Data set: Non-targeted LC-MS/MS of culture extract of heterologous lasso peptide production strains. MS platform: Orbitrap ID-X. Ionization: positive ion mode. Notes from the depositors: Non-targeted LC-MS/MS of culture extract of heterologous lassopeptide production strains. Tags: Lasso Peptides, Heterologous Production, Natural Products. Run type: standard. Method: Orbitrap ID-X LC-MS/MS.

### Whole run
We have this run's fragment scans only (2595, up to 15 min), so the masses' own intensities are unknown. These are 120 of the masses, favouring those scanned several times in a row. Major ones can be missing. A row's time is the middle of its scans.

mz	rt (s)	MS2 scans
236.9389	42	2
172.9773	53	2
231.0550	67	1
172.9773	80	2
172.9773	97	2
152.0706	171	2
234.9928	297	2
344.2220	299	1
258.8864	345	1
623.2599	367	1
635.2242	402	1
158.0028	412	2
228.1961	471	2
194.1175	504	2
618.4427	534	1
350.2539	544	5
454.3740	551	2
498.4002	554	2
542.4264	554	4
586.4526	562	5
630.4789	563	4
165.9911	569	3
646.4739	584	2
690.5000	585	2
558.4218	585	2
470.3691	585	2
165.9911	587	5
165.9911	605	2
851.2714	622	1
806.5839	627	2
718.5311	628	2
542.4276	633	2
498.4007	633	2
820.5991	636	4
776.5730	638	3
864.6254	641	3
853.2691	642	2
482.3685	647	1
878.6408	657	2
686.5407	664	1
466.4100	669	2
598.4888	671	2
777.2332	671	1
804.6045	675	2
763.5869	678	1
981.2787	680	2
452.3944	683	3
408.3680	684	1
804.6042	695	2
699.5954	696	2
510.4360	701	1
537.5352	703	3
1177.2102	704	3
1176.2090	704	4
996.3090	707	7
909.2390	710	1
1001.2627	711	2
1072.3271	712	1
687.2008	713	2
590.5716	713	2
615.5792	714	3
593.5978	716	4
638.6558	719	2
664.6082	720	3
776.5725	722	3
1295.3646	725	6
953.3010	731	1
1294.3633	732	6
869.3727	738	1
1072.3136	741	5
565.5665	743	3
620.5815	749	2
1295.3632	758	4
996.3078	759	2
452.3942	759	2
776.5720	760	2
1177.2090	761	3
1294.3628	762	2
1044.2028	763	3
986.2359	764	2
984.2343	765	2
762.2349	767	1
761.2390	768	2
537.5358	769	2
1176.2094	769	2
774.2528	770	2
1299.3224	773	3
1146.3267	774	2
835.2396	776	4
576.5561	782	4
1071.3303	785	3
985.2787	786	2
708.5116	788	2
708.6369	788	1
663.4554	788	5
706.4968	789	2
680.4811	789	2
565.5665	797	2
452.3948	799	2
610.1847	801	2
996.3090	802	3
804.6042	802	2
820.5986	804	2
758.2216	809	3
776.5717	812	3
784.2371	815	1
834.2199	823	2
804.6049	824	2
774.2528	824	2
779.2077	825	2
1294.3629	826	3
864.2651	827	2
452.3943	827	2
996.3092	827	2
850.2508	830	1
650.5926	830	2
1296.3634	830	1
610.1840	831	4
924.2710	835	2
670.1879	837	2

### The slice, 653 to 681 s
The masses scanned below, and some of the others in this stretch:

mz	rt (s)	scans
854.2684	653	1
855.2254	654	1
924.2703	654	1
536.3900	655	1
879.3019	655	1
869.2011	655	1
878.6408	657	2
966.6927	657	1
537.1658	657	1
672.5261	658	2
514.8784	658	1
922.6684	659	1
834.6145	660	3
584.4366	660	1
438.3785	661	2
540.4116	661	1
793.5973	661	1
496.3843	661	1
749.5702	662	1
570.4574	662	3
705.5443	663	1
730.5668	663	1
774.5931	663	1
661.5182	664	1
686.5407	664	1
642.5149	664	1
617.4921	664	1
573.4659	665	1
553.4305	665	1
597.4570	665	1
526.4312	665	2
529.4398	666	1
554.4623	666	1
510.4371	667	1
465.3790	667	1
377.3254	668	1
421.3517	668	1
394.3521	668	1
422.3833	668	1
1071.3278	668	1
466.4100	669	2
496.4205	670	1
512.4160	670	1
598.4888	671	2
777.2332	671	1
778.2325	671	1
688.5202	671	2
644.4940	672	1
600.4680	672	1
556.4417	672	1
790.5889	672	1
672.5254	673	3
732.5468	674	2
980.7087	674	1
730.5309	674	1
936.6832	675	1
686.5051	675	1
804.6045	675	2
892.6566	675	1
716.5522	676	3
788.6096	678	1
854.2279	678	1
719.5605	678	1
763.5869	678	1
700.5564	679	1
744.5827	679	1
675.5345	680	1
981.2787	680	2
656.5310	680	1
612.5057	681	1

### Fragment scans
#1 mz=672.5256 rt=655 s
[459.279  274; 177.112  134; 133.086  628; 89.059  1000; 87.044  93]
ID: Likely formula C34H70O11 ([M+NH4]+, ion C34H74NO11+). (p = 0.93). Class: Organooxygen compounds.
Structure candidates for C34H70O11 [M+NH4]+, most likely first:
CCCCCCCCCCCCCCOCCOCCOCCOCCOCCOCCOCCOCCOCCOCCO, p=28%
CCCCCCCCCCCCC(C)OCCOCCOCCOCCOCCOCCOCCOCCOCCOCCO (in silico), p=5%
other, p=67%

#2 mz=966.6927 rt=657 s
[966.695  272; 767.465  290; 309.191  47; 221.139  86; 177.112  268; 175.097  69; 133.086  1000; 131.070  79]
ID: Likely formula C47H96O18 ([M+NH4]+, ion C47H100NO18+). (p = 0.80)

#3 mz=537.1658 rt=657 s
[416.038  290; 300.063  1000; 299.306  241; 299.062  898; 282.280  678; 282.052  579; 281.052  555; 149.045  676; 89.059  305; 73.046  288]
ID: By mass alone: 89.059 C4H9O2+. Formula: undetermined. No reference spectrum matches.

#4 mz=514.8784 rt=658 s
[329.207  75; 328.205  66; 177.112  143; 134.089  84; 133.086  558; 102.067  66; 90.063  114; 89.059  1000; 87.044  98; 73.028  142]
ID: By mass alone: 89.059 C4H9O2+, 87.044 C4H7O2+, 73.028 C3H5O2+. Formula: undetermined. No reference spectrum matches.

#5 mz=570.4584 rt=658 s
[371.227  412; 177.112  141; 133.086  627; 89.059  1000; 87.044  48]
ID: Likely formula C29H60O9 ([M+NH4]+, ion C29H64NO9+). (p = 0.96). Class: Organooxygen compounds.
Structure candidates for C29H60O9 [M+NH4]+, most likely first:
CCCCCCCCCCCC(C)OCCOCCOCCOCCOCCOCCOCCOCCO, p=26%
CCCCCCCCCCCCCOCCOCCOCCOCCOCCOCCOCCOCCO, p=14%
CCCCCCCCCCC(CC)OCCOCCOCCOCCOCCOCCOCCOCCO (in silico), p=4%
CCCCCCC(CCCCCC)OCCOCCOCCOCCOCCOCCOCCOCCO (in silico), p=3%
other, p=53%

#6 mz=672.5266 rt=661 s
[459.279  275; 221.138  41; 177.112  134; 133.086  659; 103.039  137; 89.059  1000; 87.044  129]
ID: Likely formula C34H70O11 ([M+NH4]+, ion C34H74NO11+). (p = 0.93). Class: Organooxygen compounds.
Structure candidates for C34H70O11 [M+NH4]+, most likely first:
CCCCCCCCCCCCCCOCCOCCOCCOCCOCCOCCOCCOCCOCCOCCO, p=28%
CCCCCCCCCCCCC(C)OCCOCCOCCOCCOCCOCCOCCOCCOCCOCCO (in silico), p=5%
other, p=67%

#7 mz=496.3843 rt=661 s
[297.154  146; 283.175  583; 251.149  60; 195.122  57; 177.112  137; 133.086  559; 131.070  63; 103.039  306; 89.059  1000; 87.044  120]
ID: Likely formula C25H50O8 ([M+NH4]+, ion C25H54NO8+). (p = 0.89)

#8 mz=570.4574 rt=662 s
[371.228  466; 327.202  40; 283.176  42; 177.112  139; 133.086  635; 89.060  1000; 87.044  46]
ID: Likely formula C29H60O9 ([M+NH4]+, ion C29H64NO9+). (p = 0.96). Class: Organooxygen compounds.
Structure candidates for C29H60O9 [M+NH4]+, most likely first:
CCCCCCCCCCCC(C)OCCOCCOCCOCCOCCOCCOCCOCCO, p=26%
CCCCCCCCCCCCCOCCOCCOCCOCCOCCOCCOCCOCCO, p=14%
CCCCCCCCCCC(CC)OCCOCCOCCOCCOCCOCCOCCOCCO (in silico), p=4%
CCCCCCC(CCCCCC)OCCOCCOCCOCCOCCOCCOCCOCCO (in silico), p=3%
other, p=53%

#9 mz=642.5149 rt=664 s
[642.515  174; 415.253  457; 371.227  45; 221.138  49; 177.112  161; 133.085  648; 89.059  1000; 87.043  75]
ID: Likely formula C33H68O10 ([M+NH4]+, ion C33H72NO10+). (p = 0.87).
Structure candidates for C33H68O10 [M+NH4]+, most likely first:
CCCCCCCCCCCCCCCOCCOCCOCCOCCOCCOCCOCCOCCOCCO, p=46%
CCCCCCCCCCCCCC(C)OCCOCCOCCOCCOCCOCCOCCOCCOCCO (in silico), p=3%
other, p=51%

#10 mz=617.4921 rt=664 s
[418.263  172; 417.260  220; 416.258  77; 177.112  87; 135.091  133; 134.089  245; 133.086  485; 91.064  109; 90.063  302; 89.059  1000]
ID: By mass alone: 89.059 C4H9O2+. Formula: undetermined. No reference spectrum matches.

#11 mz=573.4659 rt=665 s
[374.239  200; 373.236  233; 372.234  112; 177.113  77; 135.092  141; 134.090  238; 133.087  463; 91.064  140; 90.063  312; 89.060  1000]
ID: By mass alone: 135.092 C8H11N2+, 89.060 C4H9O2+. Formula: undetermined. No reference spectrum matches.

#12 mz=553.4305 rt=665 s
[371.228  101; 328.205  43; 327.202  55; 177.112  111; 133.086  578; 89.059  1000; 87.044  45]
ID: Likely formula C29H60O9 ([M+H]+, ion C29H61O9+). (p = 0.82).
Structure candidates for C29H60O9 [M+H]+, most likely first:
CCCCCCCCCCCC(C)OCCOCCOCCOCCOCCOCCOCCOCCO, p=14%
CCCCCCCCCCCCCOCCOCCOCCOCCOCCOCCOCCOCCO, p=11%
other, p=75%

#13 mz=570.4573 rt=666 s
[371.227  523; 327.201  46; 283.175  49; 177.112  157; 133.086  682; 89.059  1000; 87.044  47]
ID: Likely formula C29H60O9 ([M+NH4]+, ion C29H64NO9+). (p = 0.96). Class: Organooxygen compounds.
Structure candidates for C29H60O9 [M+NH4]+, most likely first:
CCCCCCCCCCCC(C)OCCOCCOCCOCCOCCOCCOCCOCCO, p=26%
CCCCCCCCCCCCCOCCOCCOCCOCCOCCOCCOCCOCCO, p=14%
CCCCCCCCCCC(CC)OCCOCCOCCOCCOCCOCCOCCOCCO (in silico), p=4%
CCCCCCC(CCCCCC)OCCOCCOCCOCCOCCOCCOCCOCCO (in silico), p=3%
other, p=53%

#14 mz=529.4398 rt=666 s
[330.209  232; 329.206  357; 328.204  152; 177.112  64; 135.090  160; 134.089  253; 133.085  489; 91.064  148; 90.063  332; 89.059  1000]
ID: By mass alone: 89.059 C4H9O2+. Formula: undetermined. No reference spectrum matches.

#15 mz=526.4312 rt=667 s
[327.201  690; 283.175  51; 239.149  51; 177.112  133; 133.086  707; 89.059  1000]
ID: Likely formula C27H56O8 ([M+NH4]+, ion C27H60NO8+). (p = 0.99). Class: Organooxygen compounds.
Structure candidates for C27H56O8 [M+NH4]+, most likely first:
CCCCCCCCCCCCCOCCOCCOCCOCCOCCOCCOCCO, p=19%
CCCCCCCCCCCC(C)OCCOCCOCCOCCOCCOCCOCCO (in silico), p=10%
other, p=71%

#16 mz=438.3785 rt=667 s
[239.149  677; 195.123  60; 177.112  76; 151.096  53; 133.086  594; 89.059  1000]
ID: Likely formula C23H48O6 ([M+NH4]+, ion C23H52NO6+). (p = 0.90). Class: Organooxygen compounds.
Structure candidates for C23H48O6 [M+NH4]+, most likely first:
2-[2-[2-[2-(2-tridecoxyethoxy)ethoxy]ethoxy]ethoxy]ethanol, CCCCCCCCCCCCCOCCOCCOCCOCCOCCO, p=13%
CCCCCCCCCCCC(C)OCCOCCOCCOCCOCCO (in silico), p=8%
CCCCCCCC(CCCCC)OCCOCCOCCOCCOCCO, p=3%
other, p=76%

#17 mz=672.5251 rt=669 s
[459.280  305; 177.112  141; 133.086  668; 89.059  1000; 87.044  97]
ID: Likely formula C34H70O11 ([M+NH4]+, ion C34H74NO11+). (p = 0.93). Class: Organooxygen compounds.
Structure candidates for C34H70O11 [M+NH4]+, most likely first:
CCCCCCCCCCCCCCOCCOCCOCCOCCOCCOCCOCCOCCOCCOCCO, p=28%
CCCCCCCCCCCCC(C)OCCOCCOCCOCCOCCOCCOCCOCCOCCOCCO (in silico), p=5%
other, p=67%

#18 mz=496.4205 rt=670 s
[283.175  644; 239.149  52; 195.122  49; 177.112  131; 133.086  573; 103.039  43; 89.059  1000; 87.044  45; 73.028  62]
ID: Likely formula C26H54O7 ([M+NH4]+, ion C26H58NO7+). (p = 0.92) Class: Organooxygen compounds.

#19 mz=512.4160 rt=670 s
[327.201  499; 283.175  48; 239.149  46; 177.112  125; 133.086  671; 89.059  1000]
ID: Likely formula C26H54O8 ([M+NH4]+, ion C26H58NO8+). (p = 0.96) Class: Organooxygen compounds.

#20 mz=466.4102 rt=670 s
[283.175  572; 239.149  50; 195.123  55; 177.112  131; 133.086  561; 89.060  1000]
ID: Likely formula C25H52O6 ([M+NH4]+, ion C25H56NO6+). (p = 0.82).
Structure candidates for C25H52O6 [M+NH4]+, most likely first:
CCCCCCCCCCCCCCCOCCOCCOCCOCCOCCO, p=29%
CCCCCCCCCCCCCC(C)OCCOCCOCCOCCOCCO (in silico), p=6%
other, p=65%

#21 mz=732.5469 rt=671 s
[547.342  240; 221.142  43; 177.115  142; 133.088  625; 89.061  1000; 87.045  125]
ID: The ion is C36H78NO13+. A better scan would help confirm this.

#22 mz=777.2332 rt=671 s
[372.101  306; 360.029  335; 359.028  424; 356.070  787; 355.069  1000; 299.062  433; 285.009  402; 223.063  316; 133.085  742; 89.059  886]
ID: By mass alone: 89.059 C4H9O2+. Formula: undetermined. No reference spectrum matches.

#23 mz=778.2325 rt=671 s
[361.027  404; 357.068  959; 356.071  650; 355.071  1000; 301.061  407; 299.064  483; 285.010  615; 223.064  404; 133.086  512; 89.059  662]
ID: By mass alone: 89.059 C4H9O2+. Formula: undetermined. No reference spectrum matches.

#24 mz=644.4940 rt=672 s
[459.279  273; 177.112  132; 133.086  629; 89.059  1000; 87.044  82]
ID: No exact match. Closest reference: Polidocanol, CCCCCCCCCCCCOCCOCCOCCOCCOCCOCCOCCOCCOCCO ([M+NH4]+ 600.4681), shifted by +44.0262 (+C2H4O). So [M+NH4]+ of C32H66O11. The scaffold is a hypothesis.

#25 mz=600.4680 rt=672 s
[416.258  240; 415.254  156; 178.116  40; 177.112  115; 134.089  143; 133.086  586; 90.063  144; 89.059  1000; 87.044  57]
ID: [M+NH4]+ of C30H62O10; probably Polidocanol, CCCCCCCCCCCCOCCOCCOCCOCCOCCOCCOCCOCCOCCO or a near isomer. (p = 0.84) Class: Organooxygen compounds.

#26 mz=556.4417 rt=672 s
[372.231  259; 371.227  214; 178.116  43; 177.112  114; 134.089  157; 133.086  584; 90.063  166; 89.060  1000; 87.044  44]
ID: [M+NH4]+ of C28H58O9; probably Octaethylene glycol monododecyl ether, CCCCCCCCCCCCOCCOCCOCCOCCOCCOCCOCCOCCO or a near isomer. (p = 0.73) Class: Organooxygen compounds.

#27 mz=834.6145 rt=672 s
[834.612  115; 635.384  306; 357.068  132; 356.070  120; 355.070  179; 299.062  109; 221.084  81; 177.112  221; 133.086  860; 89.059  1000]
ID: Likely formula C41H84O15 ([M+NH4]+, ion C41H88NO15+). (p = 0.75). Class: Organooxygen compounds. A better scan would help confirm this.
Structure candidates for C41H84O15 [M+NH4]+, most likely first:
CCCCCCCCCCCCCOCCOCCOCCOCCOCCOCCOCCOCCOCCOCCOCCOCCOCCOCCO, p=35%
CC(C)CCCCCCCCCCOCCOCCOCCOCCOCCOCCOCCOCCOCCOCCOCCOCCOCCOCCO, p=3%
other, p=62%

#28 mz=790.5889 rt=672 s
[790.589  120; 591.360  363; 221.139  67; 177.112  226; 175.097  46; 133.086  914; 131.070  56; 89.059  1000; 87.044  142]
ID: Likely formula C39H80O14 ([M+NH4]+, ion C39H84NO14+). (p = 0.77) Class: Organooxygen compounds.

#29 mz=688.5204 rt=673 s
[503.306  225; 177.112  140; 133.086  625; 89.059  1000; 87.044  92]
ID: Level 3: related to the [M+NH4]+ ion of Polidocanol, CCCCCCCCCCCCOCCOCCOCCOCCOCCOCCOCCOCCOCCO, with +C4H8O2 (+88.0524 Da). Formula C34H70O12, [M+NH4]+. The link is tentative.

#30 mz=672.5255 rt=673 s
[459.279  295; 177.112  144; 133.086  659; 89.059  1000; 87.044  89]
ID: Likely formula C34H70O11 ([M+NH4]+, ion C34H74NO11+). (p = 0.93). Class: Organooxygen compounds.
Structure candidates for C34H70O11 [M+NH4]+, most likely first:
CCCCCCCCCCCCCCOCCOCCOCCOCCOCCOCCOCCOCCOCCOCCO, p=28%
CCCCCCCCCCCCC(C)OCCOCCOCCOCCOCCOCCOCCOCCOCCOCCO (in silico), p=5%
other, p=67%

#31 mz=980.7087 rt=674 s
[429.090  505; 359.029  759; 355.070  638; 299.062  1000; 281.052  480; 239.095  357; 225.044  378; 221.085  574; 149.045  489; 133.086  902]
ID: Formula: undetermined. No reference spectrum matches.

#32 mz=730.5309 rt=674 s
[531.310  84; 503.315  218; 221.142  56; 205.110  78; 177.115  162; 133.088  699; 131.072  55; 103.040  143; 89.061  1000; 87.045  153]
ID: Best ion formula, uncertain: C36H76NO13+.

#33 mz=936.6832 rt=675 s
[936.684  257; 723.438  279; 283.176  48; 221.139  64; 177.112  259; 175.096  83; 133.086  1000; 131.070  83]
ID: Best ion formula, uncertain: C46H98NO17+. (p = 0.58).
Structure candidates for C46H94O17 [M+NH4]+, most likely first:
CCCCCCCCCCCCCCOCCOCCOCCOCCOCCOCCOCCOCCOCCOCCOCCOCCOCCOCCOCCOCCO, p=45%
other, p=55%

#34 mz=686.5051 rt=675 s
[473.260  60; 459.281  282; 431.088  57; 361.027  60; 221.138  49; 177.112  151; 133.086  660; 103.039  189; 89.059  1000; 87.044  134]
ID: Likely formula C34H68O12 ([M+NH4]+, ion C34H72NO12+). (p = 0.97).
Structure candidates for C34H68O12 [M+NH4]+, most likely first:
CCCCCCCCCCCCCC(=O)OCCOCCOCCOCCOCCOCCOCCOCCOCCOCCO, p=48%
CCCCCCCCCCCCCCOCCOCCOCCOCCOCCOCCOCCOCCOCCOCC(=O)O, p=3%
other, p=49%

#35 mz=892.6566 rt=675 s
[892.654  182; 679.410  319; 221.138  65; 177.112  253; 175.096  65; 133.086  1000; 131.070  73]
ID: Best ion formula, uncertain: C44H94NO16+. (p = 0.57).
Structure candidates for C44H90O16 [M+NH4]+, most likely first:
CCCCCCCCCCCCCCOCCOCCOCCOCCOCCOCCOCCOCCOCCOCCOCCOCCOCCOCCOCCO, p=26%
other, p=74%

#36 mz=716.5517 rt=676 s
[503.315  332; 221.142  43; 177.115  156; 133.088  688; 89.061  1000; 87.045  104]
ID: Best ion formula, uncertain: C36H78NO12+. A better scan would help confirm this.

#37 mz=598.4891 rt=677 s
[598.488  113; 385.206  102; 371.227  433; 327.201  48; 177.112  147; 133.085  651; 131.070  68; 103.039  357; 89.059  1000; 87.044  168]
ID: Likely formula C31H64O9 ([M+NH4]+, ion C31H68NO9+). (p = 0.91).
Structure candidates for C31H64O9 [M+NH4]+, most likely first:
CCCCCCCCCCCCCCCOCCOCCOCCOCCOCCOCCOCCOCCO, p=26%
CCCCCCCCCCCCCC(C)OCCOCCOCCOCCOCCOCCOCCOCCO (in silico), p=5%
CC(C)CCCC(C)CCCC(C)CCOCCOCCOCCOCCOCCOCCOCCOCCO, p=4%
other, p=65%

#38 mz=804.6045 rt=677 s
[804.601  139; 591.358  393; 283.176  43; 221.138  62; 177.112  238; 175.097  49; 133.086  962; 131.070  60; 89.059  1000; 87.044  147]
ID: Best ion formula, uncertain: C40H86NO14+. (p = 0.50). Class: Organooxygen compounds.
Structure candidates for C40H82O14 [M+NH4]+, most likely first:
CCCCCCCCCCCCCCOCCOCCOCCOCCOCCOCCOCCOCCOCCOCCOCCOCCOCCO, p=42%
other, p=58%

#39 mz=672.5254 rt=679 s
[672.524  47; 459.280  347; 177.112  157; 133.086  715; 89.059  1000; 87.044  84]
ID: Likely formula C34H70O11 ([M+NH4]+, ion C34H74NO11+). (p = 0.93). Class: Organooxygen compounds.
Structure candidates for C34H70O11 [M+NH4]+, most likely first:
CCCCCCCCCCCCCCOCCOCCOCCOCCOCCOCCOCCOCCOCCOCCO, p=28%
CCCCCCCCCCCCC(C)OCCOCCOCCOCCOCCOCCOCCOCCOCCOCCO (in silico), p=5%
other, p=67%

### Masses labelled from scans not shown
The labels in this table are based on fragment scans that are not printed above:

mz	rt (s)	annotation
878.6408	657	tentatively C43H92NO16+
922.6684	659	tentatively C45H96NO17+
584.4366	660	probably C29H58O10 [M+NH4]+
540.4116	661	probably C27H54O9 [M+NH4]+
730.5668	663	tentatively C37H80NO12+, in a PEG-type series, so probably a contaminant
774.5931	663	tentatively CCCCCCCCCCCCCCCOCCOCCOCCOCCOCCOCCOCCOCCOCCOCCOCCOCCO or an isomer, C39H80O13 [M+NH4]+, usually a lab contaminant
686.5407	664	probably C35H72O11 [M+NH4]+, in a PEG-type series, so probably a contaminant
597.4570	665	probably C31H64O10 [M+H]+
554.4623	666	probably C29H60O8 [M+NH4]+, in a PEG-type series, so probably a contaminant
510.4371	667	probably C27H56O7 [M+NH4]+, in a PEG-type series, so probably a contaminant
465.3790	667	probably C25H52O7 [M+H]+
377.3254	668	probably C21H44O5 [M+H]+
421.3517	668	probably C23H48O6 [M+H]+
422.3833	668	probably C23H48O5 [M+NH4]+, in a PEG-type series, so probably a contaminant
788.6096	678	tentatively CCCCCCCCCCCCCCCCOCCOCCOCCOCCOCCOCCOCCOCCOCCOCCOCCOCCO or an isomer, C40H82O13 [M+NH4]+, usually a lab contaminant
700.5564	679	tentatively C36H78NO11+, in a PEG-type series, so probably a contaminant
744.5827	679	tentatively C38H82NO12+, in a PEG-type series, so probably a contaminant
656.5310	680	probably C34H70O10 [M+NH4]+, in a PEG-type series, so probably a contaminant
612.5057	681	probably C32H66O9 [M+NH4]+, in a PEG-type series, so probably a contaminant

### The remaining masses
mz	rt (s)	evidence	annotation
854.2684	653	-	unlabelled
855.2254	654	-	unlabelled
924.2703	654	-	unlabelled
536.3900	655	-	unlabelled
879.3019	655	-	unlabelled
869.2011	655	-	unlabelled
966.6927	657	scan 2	probably C47H96O18 [M+NH4]+
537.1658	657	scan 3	unlabelled
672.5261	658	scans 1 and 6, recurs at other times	probably C34H70O11 [M+NH4]+ (perhaps background, or a peak's tail)
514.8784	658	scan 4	unlabelled
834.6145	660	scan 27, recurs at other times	probably C41H84O15 [M+NH4]+ (perhaps background, or a peak's tail)
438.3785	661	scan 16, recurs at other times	probably C23H48O6 [M+NH4]+ (perhaps background, or a peak's tail)
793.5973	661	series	likely an ethoxylated polymer, in a series 44.026 Da apart in neutral mass
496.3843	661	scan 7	probably C25H50O8 [M+NH4]+
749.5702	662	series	likely an ethoxylated polymer, in a series 44.026 Da apart in neutral mass
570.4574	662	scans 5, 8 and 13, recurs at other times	probably C29H60O9 [M+NH4]+ (perhaps background, or a peak's tail)
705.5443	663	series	likely an ethoxylated polymer, in a series 44.026 Da apart in neutral mass
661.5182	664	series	likely an ethoxylated polymer, in a series 44.026 Da apart in neutral mass
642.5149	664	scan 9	probably C33H68O10 [M+NH4]+, in a PEG-type series, so probably a contaminant
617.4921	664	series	likely an ethoxylated polymer, in a series 44.026 Da apart in neutral mass
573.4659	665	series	likely an ethoxylated polymer, in a series 44.026 Da apart in neutral mass
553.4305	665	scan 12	probably C29H60O9 [M+H]+
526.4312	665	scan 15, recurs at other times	probably C27H56O8 [M+NH4]+ (perhaps background, or a peak's tail)
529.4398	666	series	likely an ethoxylated polymer, in a series 44.026 Da apart in neutral mass
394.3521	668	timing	probably [M+NH4]+ of the molecule that gives 377.3254 (C21H44O5)
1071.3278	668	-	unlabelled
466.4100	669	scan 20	probably C25H52O6 [M+NH4]+, in a PEG-type series, so probably a contaminant
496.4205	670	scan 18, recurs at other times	probably C26H54O7 [M+NH4]+ (perhaps background, or a peak's tail)
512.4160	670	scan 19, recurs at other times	probably C26H54O8 [M+NH4]+ (perhaps background, or a peak's tail)
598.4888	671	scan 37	probably C31H64O9 [M+NH4]+, in a PEG-type series, so probably a contaminant
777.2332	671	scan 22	unlabelled
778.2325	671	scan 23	unlabelled
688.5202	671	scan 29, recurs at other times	probably C34H70O12 [M+NH4]+ (perhaps background, or a peak's tail)
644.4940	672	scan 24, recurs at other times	probably C32H66O11 [M+NH4]+ (perhaps background, or a peak's tail)
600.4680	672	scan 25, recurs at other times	likely Polidocanol or an isomer, C30H62O10 [M+NH4]+, usually a lab contaminant (perhaps background, or a peak's tail)
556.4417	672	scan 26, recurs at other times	likely Octaethylene glycol monododecyl ether or an isomer, C28H58O9 [M+NH4]+, usually a lab contaminant (perhaps background, or a peak's tail)
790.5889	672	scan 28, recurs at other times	probably C39H80O14 [M+NH4]+ (perhaps background, or a peak's tail)
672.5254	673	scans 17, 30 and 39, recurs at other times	probably C34H70O11 [M+NH4]+ (perhaps background, or a peak's tail)
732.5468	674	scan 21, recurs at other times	probably C36H78NO13+ (perhaps background, or a peak's tail)
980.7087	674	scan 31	unlabelled
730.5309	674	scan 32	tentatively C36H76NO13+
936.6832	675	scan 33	tentatively C46H98NO17+
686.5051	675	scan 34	probably C34H68O12 [M+NH4]+
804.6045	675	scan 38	tentatively C40H86NO14+
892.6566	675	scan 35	tentatively C44H94NO16+
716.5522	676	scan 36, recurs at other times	tentatively C36H78NO12+ (perhaps background, or a peak's tail)
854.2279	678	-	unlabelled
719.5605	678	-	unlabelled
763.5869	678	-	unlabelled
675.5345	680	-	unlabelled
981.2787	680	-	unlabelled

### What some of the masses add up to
- At 668 s, 2 masses probably come from one molecule, C21H44O5: 377.3254 [M+H]+ and 394.3521 [M+NH4]+.